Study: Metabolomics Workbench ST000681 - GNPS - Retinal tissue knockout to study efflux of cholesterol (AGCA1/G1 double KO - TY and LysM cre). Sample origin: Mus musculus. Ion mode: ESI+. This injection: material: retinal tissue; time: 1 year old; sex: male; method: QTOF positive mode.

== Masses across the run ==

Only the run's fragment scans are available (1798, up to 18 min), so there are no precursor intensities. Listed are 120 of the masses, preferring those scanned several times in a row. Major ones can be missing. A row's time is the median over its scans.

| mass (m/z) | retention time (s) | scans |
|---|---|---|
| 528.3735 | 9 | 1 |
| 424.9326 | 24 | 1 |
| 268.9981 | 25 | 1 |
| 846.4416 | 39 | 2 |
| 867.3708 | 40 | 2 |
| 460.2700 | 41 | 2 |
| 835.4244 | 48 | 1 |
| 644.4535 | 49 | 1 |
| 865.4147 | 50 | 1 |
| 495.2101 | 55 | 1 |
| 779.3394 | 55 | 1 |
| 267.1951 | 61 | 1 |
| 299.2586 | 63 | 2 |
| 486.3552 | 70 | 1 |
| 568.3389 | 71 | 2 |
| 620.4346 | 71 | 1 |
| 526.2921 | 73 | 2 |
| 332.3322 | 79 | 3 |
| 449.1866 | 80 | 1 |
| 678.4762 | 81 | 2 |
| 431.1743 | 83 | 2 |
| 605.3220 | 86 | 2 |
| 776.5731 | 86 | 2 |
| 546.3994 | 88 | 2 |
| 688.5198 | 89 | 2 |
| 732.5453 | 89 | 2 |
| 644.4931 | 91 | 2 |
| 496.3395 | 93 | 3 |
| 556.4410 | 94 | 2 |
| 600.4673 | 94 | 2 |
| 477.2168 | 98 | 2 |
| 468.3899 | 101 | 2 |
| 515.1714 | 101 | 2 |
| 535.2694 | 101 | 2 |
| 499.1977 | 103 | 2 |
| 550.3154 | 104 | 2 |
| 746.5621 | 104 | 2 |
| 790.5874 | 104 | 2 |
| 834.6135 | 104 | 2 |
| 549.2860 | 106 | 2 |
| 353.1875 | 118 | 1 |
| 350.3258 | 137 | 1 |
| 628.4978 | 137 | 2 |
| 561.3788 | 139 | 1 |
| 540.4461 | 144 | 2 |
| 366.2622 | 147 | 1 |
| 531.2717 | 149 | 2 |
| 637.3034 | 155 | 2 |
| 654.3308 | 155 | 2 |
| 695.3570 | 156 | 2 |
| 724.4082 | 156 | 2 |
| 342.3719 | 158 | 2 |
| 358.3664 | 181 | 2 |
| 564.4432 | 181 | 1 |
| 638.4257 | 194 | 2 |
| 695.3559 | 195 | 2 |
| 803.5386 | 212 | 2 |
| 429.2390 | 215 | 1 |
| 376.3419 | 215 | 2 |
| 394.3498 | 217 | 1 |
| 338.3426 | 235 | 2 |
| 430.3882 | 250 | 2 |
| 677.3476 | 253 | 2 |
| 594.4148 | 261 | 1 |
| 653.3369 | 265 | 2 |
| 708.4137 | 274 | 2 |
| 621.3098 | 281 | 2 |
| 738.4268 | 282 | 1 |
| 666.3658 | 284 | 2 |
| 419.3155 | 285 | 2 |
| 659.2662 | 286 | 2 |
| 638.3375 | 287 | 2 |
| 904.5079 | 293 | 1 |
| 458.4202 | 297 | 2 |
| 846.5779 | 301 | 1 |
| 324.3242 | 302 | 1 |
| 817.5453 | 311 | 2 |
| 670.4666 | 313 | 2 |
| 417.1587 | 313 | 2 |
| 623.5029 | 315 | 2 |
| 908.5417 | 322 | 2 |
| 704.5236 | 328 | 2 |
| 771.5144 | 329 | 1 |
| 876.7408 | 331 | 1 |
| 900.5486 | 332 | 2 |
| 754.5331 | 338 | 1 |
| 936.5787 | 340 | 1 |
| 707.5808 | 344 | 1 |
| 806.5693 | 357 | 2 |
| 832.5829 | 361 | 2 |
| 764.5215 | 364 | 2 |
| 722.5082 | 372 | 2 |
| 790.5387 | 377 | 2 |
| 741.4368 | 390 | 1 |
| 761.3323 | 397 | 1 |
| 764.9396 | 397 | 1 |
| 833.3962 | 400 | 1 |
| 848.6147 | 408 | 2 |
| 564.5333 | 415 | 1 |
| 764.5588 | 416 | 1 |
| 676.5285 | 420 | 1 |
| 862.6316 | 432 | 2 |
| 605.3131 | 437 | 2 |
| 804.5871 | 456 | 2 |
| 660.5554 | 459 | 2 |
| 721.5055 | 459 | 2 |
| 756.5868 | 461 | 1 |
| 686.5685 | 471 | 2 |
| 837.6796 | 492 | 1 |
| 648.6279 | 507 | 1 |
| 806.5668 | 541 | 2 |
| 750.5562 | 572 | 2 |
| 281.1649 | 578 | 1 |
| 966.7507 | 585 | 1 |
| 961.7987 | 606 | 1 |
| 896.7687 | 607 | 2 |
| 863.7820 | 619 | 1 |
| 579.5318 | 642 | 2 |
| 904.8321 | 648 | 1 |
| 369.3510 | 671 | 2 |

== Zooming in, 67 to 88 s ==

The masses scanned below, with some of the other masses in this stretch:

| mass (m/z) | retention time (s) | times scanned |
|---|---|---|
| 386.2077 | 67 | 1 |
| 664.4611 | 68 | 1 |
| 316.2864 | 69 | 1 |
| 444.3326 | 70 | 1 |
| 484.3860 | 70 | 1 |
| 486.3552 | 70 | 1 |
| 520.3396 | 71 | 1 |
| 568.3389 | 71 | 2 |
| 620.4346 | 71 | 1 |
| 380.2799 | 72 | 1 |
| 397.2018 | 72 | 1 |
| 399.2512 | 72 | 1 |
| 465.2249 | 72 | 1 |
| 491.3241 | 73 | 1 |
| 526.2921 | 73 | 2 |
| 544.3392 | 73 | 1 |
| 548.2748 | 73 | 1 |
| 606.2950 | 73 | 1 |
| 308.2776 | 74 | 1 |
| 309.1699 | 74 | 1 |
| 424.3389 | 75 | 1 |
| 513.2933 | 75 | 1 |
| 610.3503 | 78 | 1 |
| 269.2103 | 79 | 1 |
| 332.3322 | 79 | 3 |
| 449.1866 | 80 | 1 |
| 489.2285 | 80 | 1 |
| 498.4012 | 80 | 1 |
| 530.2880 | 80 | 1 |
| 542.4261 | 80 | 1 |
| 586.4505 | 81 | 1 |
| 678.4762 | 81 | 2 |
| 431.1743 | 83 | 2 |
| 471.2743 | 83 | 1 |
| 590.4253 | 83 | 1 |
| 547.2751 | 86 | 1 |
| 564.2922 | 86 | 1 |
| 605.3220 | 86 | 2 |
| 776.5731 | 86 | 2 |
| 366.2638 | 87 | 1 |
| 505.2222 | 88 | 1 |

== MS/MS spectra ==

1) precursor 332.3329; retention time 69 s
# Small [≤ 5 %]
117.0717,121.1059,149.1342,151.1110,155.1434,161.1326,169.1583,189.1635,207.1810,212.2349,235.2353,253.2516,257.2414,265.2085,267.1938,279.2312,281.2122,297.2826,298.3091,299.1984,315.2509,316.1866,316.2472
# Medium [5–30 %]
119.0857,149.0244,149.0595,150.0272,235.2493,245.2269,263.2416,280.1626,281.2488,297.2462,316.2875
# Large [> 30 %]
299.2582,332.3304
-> Ion formula probably C23H42N+. A better scan would help confirm this. Some main peaks are unassigned, so the spectrum may be mixed.

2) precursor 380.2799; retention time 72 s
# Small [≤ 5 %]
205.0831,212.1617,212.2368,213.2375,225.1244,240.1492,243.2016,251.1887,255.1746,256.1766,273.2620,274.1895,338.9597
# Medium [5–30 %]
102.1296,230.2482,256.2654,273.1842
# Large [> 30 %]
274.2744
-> Ranked ion formulas (unconfirmed): C22H38NO4+, score 0.52. Under C22H38NO4+: fragments: 256.2654 C16H34NO+, 230.2482 C14H32NO+.

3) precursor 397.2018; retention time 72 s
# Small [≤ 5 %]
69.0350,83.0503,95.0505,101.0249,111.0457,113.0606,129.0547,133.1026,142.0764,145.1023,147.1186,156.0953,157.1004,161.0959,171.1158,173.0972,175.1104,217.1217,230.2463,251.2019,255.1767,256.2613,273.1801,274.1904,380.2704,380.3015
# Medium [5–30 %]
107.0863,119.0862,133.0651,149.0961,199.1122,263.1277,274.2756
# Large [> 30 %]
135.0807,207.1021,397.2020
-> Ion formula probably C24H29O5+.
Ranked candidates for C24H30O6 [M+H-H2O]+: Dimethyldibenzylidene sorbitol, Cc1ccc(C2OC3COC(c4ccc(C)c(C)c4)OC3C(C(O)CO)O2)cc1C (10%) | Cc1cc(C)cc(C2OC3COC(c4cc(C)cc(C)c4)OC3C(C(O)CO)O2)c1 (3%) | none of these (87%)
Annotated peaks: 83.0503 C5H7O+ | 95.0505 C6H7O+ | 107.0863 C8H11+ | 119.0862 C9H11+ | 129.0547 C6H9O3+ | 133.0651 C9H9O+ | 133.1026 C10H13+ | 135.0807 C9H11O+ | 145.1023 C11H13+ | 149.0961 C10H13O+ | 157.1004 C12H13+ | 161.0959 C11H13O+ | 173.0972 C12H13O+ | 199.1122 C14H15O+ | 207.1021 C12H15O3+ | 217.1217 C14H17O2+ | 263.1277 C15H19O4+ | 397.2020 C24H29O5+ (precursor)

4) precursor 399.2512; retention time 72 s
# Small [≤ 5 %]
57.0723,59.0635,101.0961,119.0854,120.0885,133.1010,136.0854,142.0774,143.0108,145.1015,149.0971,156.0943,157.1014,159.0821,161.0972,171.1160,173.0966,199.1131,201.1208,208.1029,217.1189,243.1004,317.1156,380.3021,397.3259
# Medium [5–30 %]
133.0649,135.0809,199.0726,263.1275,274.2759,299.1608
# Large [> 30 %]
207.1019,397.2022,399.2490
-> Ion formula probably C18H40O7P+. A better scan would help confirm this.

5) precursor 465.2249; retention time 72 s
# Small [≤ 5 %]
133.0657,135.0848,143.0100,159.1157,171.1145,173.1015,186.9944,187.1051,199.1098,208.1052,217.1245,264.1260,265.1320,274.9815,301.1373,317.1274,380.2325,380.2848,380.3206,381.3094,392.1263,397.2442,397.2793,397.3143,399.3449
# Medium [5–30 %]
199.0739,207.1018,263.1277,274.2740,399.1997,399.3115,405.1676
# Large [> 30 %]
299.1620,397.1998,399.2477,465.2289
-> Ranked ion formulas (unconfirmed): C20H37N2O8S+, score 0.09.

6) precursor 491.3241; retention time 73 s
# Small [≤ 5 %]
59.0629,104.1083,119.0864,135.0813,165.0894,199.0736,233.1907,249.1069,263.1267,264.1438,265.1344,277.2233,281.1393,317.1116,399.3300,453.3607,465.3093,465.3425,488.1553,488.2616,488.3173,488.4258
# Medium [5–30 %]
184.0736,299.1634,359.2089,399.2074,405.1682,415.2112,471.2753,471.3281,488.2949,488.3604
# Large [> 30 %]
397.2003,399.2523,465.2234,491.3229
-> Fragments with one fitting formula: 119.0864 C9H11+, 104.1083 C5H14NO+.

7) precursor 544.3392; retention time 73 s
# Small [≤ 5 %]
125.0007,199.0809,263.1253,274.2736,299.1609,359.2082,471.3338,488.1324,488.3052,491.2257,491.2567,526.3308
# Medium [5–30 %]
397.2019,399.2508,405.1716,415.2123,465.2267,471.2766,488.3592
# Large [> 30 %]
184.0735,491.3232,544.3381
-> Probably LPC 20:4, C28H50NO7P, as [M+H]+.
Annotated peaks: 184.0735 C5H15NO4P+ | 526.3308 C28H49NO6P+ (H2O lost) | 544.3381 C28H51NO7P+ (precursor)

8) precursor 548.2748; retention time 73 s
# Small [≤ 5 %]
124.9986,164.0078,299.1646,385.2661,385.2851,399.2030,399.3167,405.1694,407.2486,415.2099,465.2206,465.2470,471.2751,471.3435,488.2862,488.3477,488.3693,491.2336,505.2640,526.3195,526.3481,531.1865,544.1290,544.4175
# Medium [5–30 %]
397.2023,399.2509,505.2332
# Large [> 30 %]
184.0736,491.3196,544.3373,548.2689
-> Ion formula probably C27H44NNaO7P+. This ion alone may not settle the call. Some main peaks are unassigned, so the spectrum may be mixed.

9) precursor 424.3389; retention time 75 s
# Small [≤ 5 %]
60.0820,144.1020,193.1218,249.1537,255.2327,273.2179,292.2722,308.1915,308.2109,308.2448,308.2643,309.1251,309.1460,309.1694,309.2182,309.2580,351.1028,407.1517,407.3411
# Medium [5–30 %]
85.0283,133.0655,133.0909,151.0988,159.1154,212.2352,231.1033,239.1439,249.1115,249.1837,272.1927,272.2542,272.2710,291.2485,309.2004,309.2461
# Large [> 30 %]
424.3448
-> Fragments with one fitting formula: 85.0283 C4H5O2+, 60.0820 C3H10N+. Possible markers: 85.0283 (the acylcarnitine marker).

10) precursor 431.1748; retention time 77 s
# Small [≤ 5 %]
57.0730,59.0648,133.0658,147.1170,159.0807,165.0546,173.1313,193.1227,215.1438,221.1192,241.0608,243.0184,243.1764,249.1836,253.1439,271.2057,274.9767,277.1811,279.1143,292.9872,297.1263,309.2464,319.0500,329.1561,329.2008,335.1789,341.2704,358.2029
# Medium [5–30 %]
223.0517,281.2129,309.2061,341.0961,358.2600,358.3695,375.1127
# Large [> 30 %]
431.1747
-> Ranked ion formulas (unconfirmed): C21H27N4O4S+, score 0.12. Neutral losses: C4H8 to 375.1127. Fragments with one fitting formula: 147.1170 C11H15+.

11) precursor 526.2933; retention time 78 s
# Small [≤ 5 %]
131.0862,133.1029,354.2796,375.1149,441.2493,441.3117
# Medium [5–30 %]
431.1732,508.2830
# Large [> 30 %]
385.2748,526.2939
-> Fragments are those of a lysophosphatidylethanolamine. Mass fits LPE 22:6, C27H44NO7P, as [M+H]+.
Annotated peaks: 385.2748 C25H37O3+ | 508.2830 C27H43NO6P+ (H2O lost) | 526.2939 C27H45NO7P+ (precursor)

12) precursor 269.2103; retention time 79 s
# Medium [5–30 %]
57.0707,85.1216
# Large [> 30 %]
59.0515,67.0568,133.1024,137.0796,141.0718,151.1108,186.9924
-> Fragments with one fitting formula: 57.0707 C4H9+.

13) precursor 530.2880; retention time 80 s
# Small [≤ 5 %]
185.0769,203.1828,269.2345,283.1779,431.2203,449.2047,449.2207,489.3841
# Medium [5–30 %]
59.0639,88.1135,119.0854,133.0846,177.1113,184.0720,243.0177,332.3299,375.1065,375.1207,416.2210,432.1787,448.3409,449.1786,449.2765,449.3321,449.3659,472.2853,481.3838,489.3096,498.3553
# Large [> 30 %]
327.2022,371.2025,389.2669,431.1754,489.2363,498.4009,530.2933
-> Fragments with one fitting formula: 119.0854 C9H11+, 88.1135 C5H14N+.

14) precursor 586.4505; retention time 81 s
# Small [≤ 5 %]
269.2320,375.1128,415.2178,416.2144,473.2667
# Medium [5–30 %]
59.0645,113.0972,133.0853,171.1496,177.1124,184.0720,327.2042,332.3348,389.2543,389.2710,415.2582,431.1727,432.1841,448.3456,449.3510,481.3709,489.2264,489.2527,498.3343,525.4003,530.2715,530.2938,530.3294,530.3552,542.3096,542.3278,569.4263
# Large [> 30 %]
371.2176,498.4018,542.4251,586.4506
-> Ion formula probably C29H64NO10+. The call may need more than this one scan.

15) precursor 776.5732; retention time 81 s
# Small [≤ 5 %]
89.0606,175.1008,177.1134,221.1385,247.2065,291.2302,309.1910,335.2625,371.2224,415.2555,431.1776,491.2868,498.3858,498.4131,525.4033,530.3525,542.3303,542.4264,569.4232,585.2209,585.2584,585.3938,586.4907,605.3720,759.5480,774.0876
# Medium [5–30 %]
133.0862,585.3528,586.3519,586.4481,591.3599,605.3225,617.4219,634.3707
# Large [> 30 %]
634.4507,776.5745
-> Ion formula probably C38H82NO14+. The call may need more than this one scan.

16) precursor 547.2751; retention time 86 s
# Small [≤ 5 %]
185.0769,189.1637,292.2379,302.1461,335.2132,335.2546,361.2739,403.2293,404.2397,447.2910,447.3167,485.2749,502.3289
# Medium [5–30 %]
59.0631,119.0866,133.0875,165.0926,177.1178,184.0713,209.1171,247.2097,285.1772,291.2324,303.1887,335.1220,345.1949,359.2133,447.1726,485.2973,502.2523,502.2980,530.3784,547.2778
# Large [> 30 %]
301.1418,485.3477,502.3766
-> Fragments with one fitting formula: 165.0926 C10H13O2+, 119.0866 C9H11+.

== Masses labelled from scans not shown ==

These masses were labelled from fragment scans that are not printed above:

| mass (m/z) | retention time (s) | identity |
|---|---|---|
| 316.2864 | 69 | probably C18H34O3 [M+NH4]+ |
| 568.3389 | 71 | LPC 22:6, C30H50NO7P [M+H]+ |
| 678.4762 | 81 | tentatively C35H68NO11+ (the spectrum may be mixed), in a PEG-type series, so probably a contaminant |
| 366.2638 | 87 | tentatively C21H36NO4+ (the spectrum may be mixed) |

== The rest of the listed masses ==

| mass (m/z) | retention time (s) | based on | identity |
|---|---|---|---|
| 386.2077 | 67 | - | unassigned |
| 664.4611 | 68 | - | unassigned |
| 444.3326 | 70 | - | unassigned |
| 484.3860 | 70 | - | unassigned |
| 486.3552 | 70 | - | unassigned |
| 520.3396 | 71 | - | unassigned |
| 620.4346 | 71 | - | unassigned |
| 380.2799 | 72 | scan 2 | unassigned |
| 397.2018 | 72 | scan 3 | tentatively C24H29O5+ |
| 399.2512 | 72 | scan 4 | tentatively C18H40O7P+ |
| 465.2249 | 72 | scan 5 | unassigned |
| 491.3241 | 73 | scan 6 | unassigned |
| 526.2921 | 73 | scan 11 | LPE 22:6, C27H44NO7P [M+H]+ |
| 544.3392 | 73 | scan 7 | likely LPC 20:4, C28H50NO7P [M+H]+ |
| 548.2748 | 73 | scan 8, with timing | probably [M+Na]+ of the molecule that gives 526.2921 (LPE 22:6) |
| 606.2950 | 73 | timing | probably [M+K]+ of the molecule that gives 568.3389 (LPC 22:6) |
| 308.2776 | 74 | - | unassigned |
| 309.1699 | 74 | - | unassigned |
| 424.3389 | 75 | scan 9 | unassigned |
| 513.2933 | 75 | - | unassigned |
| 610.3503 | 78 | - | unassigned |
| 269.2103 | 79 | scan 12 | unassigned |
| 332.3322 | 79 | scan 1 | tentatively C23H42N+ (the spectrum may be mixed) |
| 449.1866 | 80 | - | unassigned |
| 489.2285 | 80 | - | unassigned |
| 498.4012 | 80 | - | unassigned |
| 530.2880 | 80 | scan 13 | unassigned |
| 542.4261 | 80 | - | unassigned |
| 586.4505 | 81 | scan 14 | tentatively C29H64NO10+ |
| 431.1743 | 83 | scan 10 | unassigned |
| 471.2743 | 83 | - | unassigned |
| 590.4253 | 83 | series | likely a PEG-type polymer or detergent, one of a series 44.026 Da apart in neutral mass |
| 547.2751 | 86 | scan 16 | unassigned |
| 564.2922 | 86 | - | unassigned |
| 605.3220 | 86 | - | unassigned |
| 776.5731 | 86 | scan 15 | tentatively C38H82NO14+, in a PEG-type series, so probably a contaminant |
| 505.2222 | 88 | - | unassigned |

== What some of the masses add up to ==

- At 71 s, 2 masses probably come from one molecule, LPC 22:6 (C30H50NO7P): 568.3389 [M+H]+ and 606.2950 [M+K]+.
- At 73 s, 2 masses probably come from one molecule, LPE 22:6 (C27H44NO7P): 526.2921 [M+H]+ and 548.2748 [M+Na]+.